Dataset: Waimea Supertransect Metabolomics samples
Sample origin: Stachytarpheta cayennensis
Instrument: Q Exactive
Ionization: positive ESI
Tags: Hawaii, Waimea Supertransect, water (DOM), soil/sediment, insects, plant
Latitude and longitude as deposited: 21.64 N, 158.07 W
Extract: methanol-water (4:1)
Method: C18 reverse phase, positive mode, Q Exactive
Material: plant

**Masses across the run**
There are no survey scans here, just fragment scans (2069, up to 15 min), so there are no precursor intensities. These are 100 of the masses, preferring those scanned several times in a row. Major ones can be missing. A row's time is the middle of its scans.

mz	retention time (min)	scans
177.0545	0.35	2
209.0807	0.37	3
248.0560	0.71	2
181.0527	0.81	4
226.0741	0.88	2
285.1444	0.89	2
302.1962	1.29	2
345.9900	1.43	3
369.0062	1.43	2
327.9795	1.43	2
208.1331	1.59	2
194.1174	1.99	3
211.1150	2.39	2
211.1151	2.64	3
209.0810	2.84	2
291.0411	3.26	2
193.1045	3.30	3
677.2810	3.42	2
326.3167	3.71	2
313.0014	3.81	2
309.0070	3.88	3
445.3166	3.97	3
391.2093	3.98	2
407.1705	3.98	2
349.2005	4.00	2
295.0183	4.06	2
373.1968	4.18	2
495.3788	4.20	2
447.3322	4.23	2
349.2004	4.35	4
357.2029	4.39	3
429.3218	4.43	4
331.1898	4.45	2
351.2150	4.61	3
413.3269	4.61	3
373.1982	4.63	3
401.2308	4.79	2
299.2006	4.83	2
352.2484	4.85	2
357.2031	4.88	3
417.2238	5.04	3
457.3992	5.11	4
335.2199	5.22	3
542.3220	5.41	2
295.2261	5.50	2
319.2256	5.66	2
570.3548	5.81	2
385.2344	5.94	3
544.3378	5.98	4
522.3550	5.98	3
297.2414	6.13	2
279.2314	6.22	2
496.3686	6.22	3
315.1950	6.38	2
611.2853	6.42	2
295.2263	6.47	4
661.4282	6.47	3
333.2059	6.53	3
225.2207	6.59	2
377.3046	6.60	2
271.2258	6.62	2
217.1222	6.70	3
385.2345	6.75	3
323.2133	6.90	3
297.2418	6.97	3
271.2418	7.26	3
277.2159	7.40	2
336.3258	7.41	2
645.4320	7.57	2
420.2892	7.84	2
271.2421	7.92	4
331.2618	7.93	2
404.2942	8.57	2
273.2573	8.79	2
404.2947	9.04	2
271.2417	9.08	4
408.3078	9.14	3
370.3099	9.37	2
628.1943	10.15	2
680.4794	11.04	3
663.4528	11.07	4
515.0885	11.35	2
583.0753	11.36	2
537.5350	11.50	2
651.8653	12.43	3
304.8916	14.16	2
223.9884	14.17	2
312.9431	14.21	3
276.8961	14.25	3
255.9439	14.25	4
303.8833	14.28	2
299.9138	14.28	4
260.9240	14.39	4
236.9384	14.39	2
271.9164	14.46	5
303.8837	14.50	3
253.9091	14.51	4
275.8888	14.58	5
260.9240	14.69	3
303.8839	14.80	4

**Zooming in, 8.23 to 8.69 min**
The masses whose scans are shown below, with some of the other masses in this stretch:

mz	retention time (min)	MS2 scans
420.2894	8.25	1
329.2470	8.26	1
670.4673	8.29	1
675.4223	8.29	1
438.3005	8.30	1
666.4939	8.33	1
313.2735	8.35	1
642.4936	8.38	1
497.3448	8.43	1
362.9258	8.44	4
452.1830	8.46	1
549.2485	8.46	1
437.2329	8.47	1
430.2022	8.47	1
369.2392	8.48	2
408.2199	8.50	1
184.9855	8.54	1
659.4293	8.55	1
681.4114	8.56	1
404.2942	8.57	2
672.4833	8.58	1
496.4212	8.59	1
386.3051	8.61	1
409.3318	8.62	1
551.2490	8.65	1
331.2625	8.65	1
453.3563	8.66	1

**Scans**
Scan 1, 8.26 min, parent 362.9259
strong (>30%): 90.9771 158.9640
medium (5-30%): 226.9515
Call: Likely salt cluster ion. Estimated probability 0.94.

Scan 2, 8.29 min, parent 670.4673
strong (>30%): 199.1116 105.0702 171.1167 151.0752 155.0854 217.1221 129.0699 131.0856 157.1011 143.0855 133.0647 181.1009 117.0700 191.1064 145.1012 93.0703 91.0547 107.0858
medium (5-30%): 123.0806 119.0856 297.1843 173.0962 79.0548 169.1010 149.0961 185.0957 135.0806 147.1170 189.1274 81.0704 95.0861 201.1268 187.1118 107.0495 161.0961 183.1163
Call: Candidate ion formulas, none certain: C40H64NO7+ 0.78. If right, neutral C40H63NO7, [M+H]+. Assuming C40H64NO7+: assigned ions: 297.1843 C20H25O2+, 217.1221 C14H17O2+, 201.1268 C14H17O+, 199.1116 C14H15O+, 191.1064 C12H15O2+, 189.1274 C13H17O+, 187.1118 C13H15O+, 185.0957 C13H13O+, 183.1163 C14H15+, 181.1009 C14H13+, 173.0962 C12H13O+, 171.1167 C13H15+, 169.1010 C13H13+, 161.0961 C11H13O+, 157.1011 C12H13+, 155.0854 C12H11+, 151.0752 C9H11O2+, 149.0961 C10H13O+, 147.1170 C11H15+, 145.1012 C11H13+, 143.0855 C11H11+, 135.0806 C9H11O+, 133.0647 C9H9O+, 131.0856 C10H11+, 129.0699 C10H9+, 123.0806 C8H11O+, 119.0856 C9H11+, 117.0700 C9H9+, 107.0858 C8H11+, 107.0495 C7H7O+, 105.0702 C8H9+, 95.0861 C7H11+, 93.0703 C7H9+, 91.0547 C7H7+, 81.0704 C6H9+, 79.0548 C6H7+. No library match.

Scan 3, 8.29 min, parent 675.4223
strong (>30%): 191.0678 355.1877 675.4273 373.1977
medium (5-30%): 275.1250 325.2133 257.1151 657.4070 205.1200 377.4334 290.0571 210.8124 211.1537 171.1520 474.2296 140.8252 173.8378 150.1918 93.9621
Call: Candidate ion formulas, none certain: C40H60NaO7+ 0.19. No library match.

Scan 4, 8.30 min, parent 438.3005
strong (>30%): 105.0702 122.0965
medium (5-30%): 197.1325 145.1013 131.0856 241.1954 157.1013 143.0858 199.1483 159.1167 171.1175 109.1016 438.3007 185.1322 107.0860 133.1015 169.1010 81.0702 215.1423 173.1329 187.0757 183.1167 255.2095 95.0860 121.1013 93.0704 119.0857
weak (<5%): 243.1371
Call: Ion formula probably C28H40NO3+. Estimated probability 0.80.
Peak assignments: 81.0702 C6H9+; 93.0704 C7H9+; 95.0860 C7H11+; 105.0702 C8H9+; 107.0860 C8H11+; 109.1016 C8H13+; 119.0857 C9H11+; 121.1013 C9H13+; 122.0965 C8H12N+; 131.0856 C10H11+; 133.1015 C10H13+; 143.0858 C11H11+; 145.1013 C11H13+; 157.1013 C12H13+; 159.1167 C12H15+; 169.1010 C13H13+; 171.1175 C13H15+; 173.1329 C13H17+; 183.1167 C14H15+; 185.1322 C14H17+; 187.0757 C12H11O2+; 197.1325 C15H17+; 199.1483 C15H19+; 215.1423 C15H19O+; 241.1954 C18H25+ (loss of C10H15NO3); 438.3007 precursor

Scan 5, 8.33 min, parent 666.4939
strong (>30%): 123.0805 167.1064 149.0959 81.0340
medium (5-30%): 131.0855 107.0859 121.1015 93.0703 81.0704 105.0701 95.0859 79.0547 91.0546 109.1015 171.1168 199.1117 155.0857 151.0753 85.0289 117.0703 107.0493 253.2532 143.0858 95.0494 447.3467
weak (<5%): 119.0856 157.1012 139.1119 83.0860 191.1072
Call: Candidate ion formulas, none certain: C38H68NO8+ 0.78. If right, neutral C38H67NO8, [M+H]+. Assuming C38H68NO8+: assigned product ions: 447.3467 C28H47O4+, 253.2532 C17H33O+, 199.1117 C14H15O+, 191.1072 C12H15O2+, 171.1168 C13H15+, 167.1064 C10H15O2+, 157.1012 C12H13+, 155.0857 C12H11+, 151.0753 C9H11O2+, 149.0959 C10H13O+, 143.0858 C11H11+, 139.1119 C9H15O+, 131.0855 C10H11+, 123.0805 C8H11O+, 121.1015 C9H13+, 119.0856 C9H11+, 117.0703 C9H9+, 109.1015 C8H13+, 107.0859 C8H11+, 107.0493 C7H7O+, 105.0701 C8H9+, 95.0859 C7H11+, 95.0494 C6H7O+, 93.0703 C7H9+, 91.0546 C7H7+, 85.0289 C4H5O2+, 83.0860 C6H11+, 81.0704 C6H9+, 81.0340 C5H5O+, 79.0547 C6H7+. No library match.

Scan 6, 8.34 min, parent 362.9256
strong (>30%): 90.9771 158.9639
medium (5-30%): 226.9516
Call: Likely salt cluster ion. Estimated probability 0.94.

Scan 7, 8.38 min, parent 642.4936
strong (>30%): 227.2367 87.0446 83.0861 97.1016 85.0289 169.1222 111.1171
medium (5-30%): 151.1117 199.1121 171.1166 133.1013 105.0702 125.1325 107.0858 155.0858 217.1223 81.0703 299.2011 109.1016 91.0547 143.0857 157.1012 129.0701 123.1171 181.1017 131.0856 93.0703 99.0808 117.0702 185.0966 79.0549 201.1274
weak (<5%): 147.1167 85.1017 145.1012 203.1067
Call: Ion formula probably C36H68NO8+. Estimated probability 0.53.
Peak assignments: 79.0549 C6H7+; 81.0703 C6H9+; 83.0861 C6H11+; 85.0289 C4H5O2+; 85.1017 C6H13+; 87.0446 C4H7O2+; 91.0547 C7H7+; 93.0703 C7H9+; 97.1016 C7H13+; 99.0808 C6H11O+; 105.0702 C8H9+; 107.0858 C8H11+; 109.1016 C8H13+; 111.1171 C8H15+; 117.0702 C9H9+; 123.1171 C9H15+; 125.1325 C9H17+; 129.0701 C10H9+; 131.0856 C10H11+; 133.1013 C10H13+; 143.0857 C11H11+; 145.1012 C11H13+; 147.1167 C11H15+; 151.1117 C10H15O+; 155.0858 C12H11+; 157.1012 C12H13+; 169.1222 C10H17O2+; 171.1166 C13H15+; 181.1017 C14H13+; 185.0966 C13H13O+; 199.1121 C14H15O+; 201.1274 C14H17O+; 203.1067 C13H15O2+; 217.1223 C14H17O2+; 227.2367 C15H31O+; 299.2011 C20H27O2+

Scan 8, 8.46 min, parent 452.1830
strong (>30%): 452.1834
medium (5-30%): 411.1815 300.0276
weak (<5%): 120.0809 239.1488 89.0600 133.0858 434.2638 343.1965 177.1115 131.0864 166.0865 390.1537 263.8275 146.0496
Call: Low-mass fragments fit 133.0858 C6H13O3+, 120.0809 C8H10N+, 89.0600 C4H9O2+. Often a marker: 133.0858 (polyethylene glycol unit), 120.0809 (phenylalanine immonium), 89.0600 (polyethylene glycol unit); isomers are possible. Candidate ion formulas, none certain: C22H31NO7P+ 0.37. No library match.

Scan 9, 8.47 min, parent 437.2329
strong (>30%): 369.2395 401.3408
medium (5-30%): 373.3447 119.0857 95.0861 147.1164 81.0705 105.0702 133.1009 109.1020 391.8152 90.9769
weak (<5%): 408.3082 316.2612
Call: Low-mass fragments fit 147.1164 C11H15+, 133.1009 C10H13+, 119.0857 C9H11+, 105.0702 C8H9+, 95.0861 C7H11+, 81.0705 C6H9+. Formula: undetermined. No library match.

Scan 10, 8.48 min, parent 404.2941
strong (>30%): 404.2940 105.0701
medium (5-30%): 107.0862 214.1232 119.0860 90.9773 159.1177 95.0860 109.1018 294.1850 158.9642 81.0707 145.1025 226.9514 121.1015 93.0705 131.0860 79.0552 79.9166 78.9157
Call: Ion formula probably C28H38NO+. Estimated probability 0.77.
Peak assignments: 79.0552 C6H7+; 81.0707 C6H9+; 93.0705 C7H9+; 95.0860 C7H11+; 105.0701 C8H9+; 107.0862 C8H11+; 109.1018 C8H13+; 119.0860 C9H11+; 121.1015 C9H13+; 131.0860 C10H11+; 159.1177 C12H15+; 214.1232 C14H16NO+ (loss of C14H22); 294.1850 C20H24NO+ (loss of C8H14); 404.2940 precursor

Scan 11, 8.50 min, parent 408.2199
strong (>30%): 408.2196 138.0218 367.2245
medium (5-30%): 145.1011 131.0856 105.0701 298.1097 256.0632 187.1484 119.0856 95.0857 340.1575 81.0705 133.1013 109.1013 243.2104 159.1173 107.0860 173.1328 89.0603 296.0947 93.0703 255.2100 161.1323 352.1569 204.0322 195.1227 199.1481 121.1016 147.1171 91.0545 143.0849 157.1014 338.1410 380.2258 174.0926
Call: Neutral losses: CO to 380.2258, C5H8 to 340.1575. Low-mass fragments fit 173.1328 C13H17+, 161.1323 C12H17+, 159.1173 C12H15+, 157.1014 C12H13+, 147.1171 C11H15+, 145.1011 C11H13+, 133.1013 C10H13+, 131.0856 C10H11+, 121.1016 C9H13+, 119.0856 C9H11+, 109.1013 C8H13+, 107.0860 C8H11+, 105.0701 C8H9+, 95.0857 C7H11+, 93.0703 C7H9+, 91.0545 C7H7+, 89.0603 C4H9O2+, 81.0705 C6H9+. Often a marker: 89.0603 (polyethylene glycol unit); isomers are possible. Formula: undetermined. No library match.

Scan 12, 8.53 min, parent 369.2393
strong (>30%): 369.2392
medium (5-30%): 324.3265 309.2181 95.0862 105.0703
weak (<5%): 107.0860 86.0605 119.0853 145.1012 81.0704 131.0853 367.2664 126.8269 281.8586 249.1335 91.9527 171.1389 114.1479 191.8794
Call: Ion formula probably C22H34NaO3+. Estimated probability 0.56.
Peak assignments: 81.0704 C6H9+; 95.0862 C7H11+; 105.0703 C8H9+; 107.0860 C8H11+; 119.0853 C9H11+; 131.0853 C10H11+; 145.1012 C11H13+; 171.1389 C10H19O2+ (loss of C12H15NaO); 309.2181 C20H30NaO+ (loss of C2H4O2); 369.2392 precursor
Chance of each structure for C22H34O3 [M+Na]+: 10beta-hydroxytaxa-4(20),11-dien-5alpha-yl acetate, C=C1C(OC(C)=O)CCC2(C)CC(O)C3=C(C)CCC(CC12)C3(C)C 10%; not listed 90%

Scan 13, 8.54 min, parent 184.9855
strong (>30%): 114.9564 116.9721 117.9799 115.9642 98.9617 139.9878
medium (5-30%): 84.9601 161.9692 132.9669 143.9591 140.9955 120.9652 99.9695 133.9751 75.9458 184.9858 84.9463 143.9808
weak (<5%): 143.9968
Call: Likely inorganic or metal-containing ion. Estimated probability 0.80.

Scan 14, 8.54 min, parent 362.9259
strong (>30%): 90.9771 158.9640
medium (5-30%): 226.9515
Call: Likely salt cluster ion. Estimated probability 0.94.

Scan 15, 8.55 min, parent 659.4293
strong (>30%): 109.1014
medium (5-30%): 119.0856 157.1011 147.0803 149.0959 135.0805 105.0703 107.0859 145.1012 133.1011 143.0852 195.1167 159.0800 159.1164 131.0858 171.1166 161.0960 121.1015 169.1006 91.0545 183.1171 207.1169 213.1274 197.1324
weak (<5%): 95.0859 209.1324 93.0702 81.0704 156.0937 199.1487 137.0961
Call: [M+H]+, C42H58O6, CC(=O)OC1CC(C)(C)C(=C=CC(C)=CC=CC(C)=CC=CC=C(C)C=CC=C(C)C(=O)CC23OC2(C)CC(O)CC3(C)C)C(C)(O)C1, Fucoxanthin [level 2]. Class: Lipids and lipid-like molecules / Prenol lipids.
Peak assignments: 81.0704 C6H9+; 93.0702 C7H9+; 95.0859 C7H11+; 105.0703 C8H9+; 107.0859 C8H11+; 109.1014 C8H13+; 119.0856 C9H11+; 121.1015 C9H13+; 131.0858 C10H11+; 133.1011 C10H13+; 135.0805 C9H11O+; 137.0961 C9H13O+; 143.0852 C11H11+; 145.1012 C11H13+; 147.0803 C10H11O+; 149.0959 C10H13O+; 157.1011 C12H13+; 159.0800 C11H11O+; 159.1164 C12H15+; 161.0960 C11H13O+; 169.1006 C13H13+; 171.1166 C13H15+; 183.1171 C14H15+; 195.1167 C15H15+; 197.1324 C15H17+; 207.1169 C16H15+; 209.1324 C16H17+

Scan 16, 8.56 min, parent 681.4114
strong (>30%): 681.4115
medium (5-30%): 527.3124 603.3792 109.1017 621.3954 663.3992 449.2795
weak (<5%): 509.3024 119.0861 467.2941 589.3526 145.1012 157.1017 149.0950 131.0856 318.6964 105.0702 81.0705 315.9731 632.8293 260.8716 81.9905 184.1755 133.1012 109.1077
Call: Elutes with scan 15, and the two masses fit one molecule, C42H58O6, as [M+H]+ there and [M+Na]+ here. Tentatively Fucoxanthin, CC(=O)OC1CC(C)(C)C(=C=CC(C)=CC=CC(C)=CC=CC=C(C)C=CC=C(C)C(=O)CC23OC2(C)CC(O)CC3(C)C)C(C)(O)C1 (C42H58O6, [M+Na]+). Estimated probability 0.62. Likely class: Prenol lipids.
Peak assignments: 81.0705 C6H9+; 105.0702 C8H9+; 109.1017 C8H13+; 119.0861 C9H11+; 131.0856 C10H11+; 133.1012 C10H13+; 145.1012 C11H13+; 157.1017 C12H13+; 509.3024 C33H42NaO3+ (loss of C9H16O3); 527.3124 C33H44NaO4+ (loss of C9H14O2); 603.3792 C40H52NaO3+ (loss of C2H6O3); 621.3954 C42H53O4+; 681.4115 precursor
Chance of each structure for C42H58O6 [M+Na]+: Fucoxanthin, CC(=O)OC1CC(C)(C)C(=C=CC(C)=CC=CC(C)=CC=CC=C(C)C=CC=C(C)C(=O)CC23OC2(C)CC(O)CC3(C)C)C(C)(O)C1 62%; not listed 38%

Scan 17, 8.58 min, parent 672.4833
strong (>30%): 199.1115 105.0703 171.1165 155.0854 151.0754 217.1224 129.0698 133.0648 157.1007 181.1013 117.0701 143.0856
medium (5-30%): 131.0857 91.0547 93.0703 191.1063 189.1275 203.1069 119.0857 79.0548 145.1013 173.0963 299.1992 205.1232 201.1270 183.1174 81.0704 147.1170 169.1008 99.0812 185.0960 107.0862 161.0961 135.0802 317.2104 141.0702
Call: Candidate ion formulas, none certain: C40H66NO7+ 0.73. If right, neutral C40H65NO7, [M+H]+. Assuming C40H66NO7+: fragments: 317.2104 C20H29O3+, 217.1224 C14H17O2+, 205.1232 C13H17O2+, 203.1069 C13H15O2+, 201.1270 C14H17O+, 199.1115 C14H15O+, 191.1063 C12H15O2+, 189.1275 C13H17O+, 185.0960 C13H13O+, 183.1174 C14H15+, 181.1013 C14H13+, 173.0963 C12H13O+, 171.1165 C13H15+, 169.1008 C13H13+, 161.0961 C11H13O+, 157.1007 C12H13+, 155.0854 C12H11+, 151.0754 C9H11O2+, 147.1170 C11H15+, 145.1013 C11H13+, 143.0856 C11H11+, 141.0702 C11H9+, 135.0802 C9H11O+, 133.0648 C9H9O+, 131.0857 C10H11+, 129.0698 C10H9+, 119.0857 C9H11+, 117.0701 C9H9+, 107.0862 C8H11+, 105.0703 C8H9+, 99.0812 C6H11O+, 93.0703 C7H9+, 91.0547 C7H7+, 81.0704 C6H9+, 79.0548 C6H7+. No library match.

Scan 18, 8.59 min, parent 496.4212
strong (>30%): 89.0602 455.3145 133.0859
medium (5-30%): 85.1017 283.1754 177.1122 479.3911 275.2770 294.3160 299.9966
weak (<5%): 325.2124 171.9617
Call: Tentatively 3,6,9,12,15,18-Hexaoxadotriacontan-1-ol, CCCCCCCCCCCCCCOCCOCCOCCOCCOCCOCCO or a related isomer (C26H54O7, [M+NH4]+). Estimated probability 0.54. Likely class: Organooxygen compounds.
Peak assignments: 85.1017 C6H13+; 283.1754 C12H27O7+

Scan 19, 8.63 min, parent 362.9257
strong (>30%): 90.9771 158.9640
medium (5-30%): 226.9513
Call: Likely salt cluster ion. Estimated probability 0.94.

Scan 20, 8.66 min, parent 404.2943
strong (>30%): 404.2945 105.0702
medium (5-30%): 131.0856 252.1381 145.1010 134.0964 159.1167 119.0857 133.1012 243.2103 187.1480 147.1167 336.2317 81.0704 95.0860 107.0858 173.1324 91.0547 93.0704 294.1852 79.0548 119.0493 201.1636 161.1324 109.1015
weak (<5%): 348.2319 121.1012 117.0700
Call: Ion formula probably C28H38NO+. Estimated probability 0.54.
Peak assignments: 79.0548 C6H7+; 81.0704 C6H9+; 91.0547 C7H7+; 93.0704 C7H9+; 95.0860 C7H11+; 105.0702 C8H9+; 107.0858 C8H11+; 109.1015 C8H13+; 117.0700 C9H9+; 119.0493 C8H7O+; 119.0857 C9H11+; 121.1012 C9H13+; 131.0856 C10H11+; 133.1012 C10H13+; 134.0964 C9H12N+; 145.1010 C11H13+; 147.1167 C11H15+; 159.1167 C12H15+; 161.1324 C12H17+; 173.1324 C13H17+; 187.1480 C14H19+; 201.1636 C15H21+; 243.2103 C18H27+ (loss of C10H11NO); 252.1381 C17H18NO+ (loss of C11H20); 294.1852 C20H24NO+ (loss of C8H14); 336.2317 C23H30NO+ (loss of C5H8); 348.2319 C24H30NO+ (loss of C4H8); 404.2945 precursor

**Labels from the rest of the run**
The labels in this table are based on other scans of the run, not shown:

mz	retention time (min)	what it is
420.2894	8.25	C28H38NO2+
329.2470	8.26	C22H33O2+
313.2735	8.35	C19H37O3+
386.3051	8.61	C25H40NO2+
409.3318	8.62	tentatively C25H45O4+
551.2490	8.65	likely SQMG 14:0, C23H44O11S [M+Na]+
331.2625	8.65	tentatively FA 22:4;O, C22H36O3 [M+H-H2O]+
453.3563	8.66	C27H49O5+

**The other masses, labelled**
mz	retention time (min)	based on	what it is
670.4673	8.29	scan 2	unlabelled
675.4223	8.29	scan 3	unlabelled
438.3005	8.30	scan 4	tentatively C28H40NO3+
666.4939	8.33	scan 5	unlabelled
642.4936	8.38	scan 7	tentatively C36H68NO8+
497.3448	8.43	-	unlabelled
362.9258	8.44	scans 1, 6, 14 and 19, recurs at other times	probably a salt cluster ion (perhaps background, or a peak's tail)
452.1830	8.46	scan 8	unlabelled
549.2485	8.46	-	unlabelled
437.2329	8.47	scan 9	unlabelled
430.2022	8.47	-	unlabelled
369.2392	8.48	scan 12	tentatively C22H34NaO3+
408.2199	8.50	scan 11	unlabelled
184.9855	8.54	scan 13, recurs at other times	probably an inorganic or metal-containing ion (perhaps background, or a peak's tail)
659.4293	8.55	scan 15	putatively Fucoxanthin, C42H58O6 [M+H]+
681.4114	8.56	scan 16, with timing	probably [M+Na]+ of the molecule that gives 659.4293 (putatively Fucoxanthin)
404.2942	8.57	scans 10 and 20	tentatively C28H38NO+
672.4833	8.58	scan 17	unlabelled
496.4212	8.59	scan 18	tentatively 3,6,9,12,15,18-Hexaoxadotriacontan-1-ol or an isomer, C26H54O7 [M+NH4]+, usually a lab contaminant

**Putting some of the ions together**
- At 8.55 min, 2 masses probably come from one molecule, putatively Fucoxanthin (C42H58O6): 659.4293 [M+H]+ and 681.4114 [M+Na]+.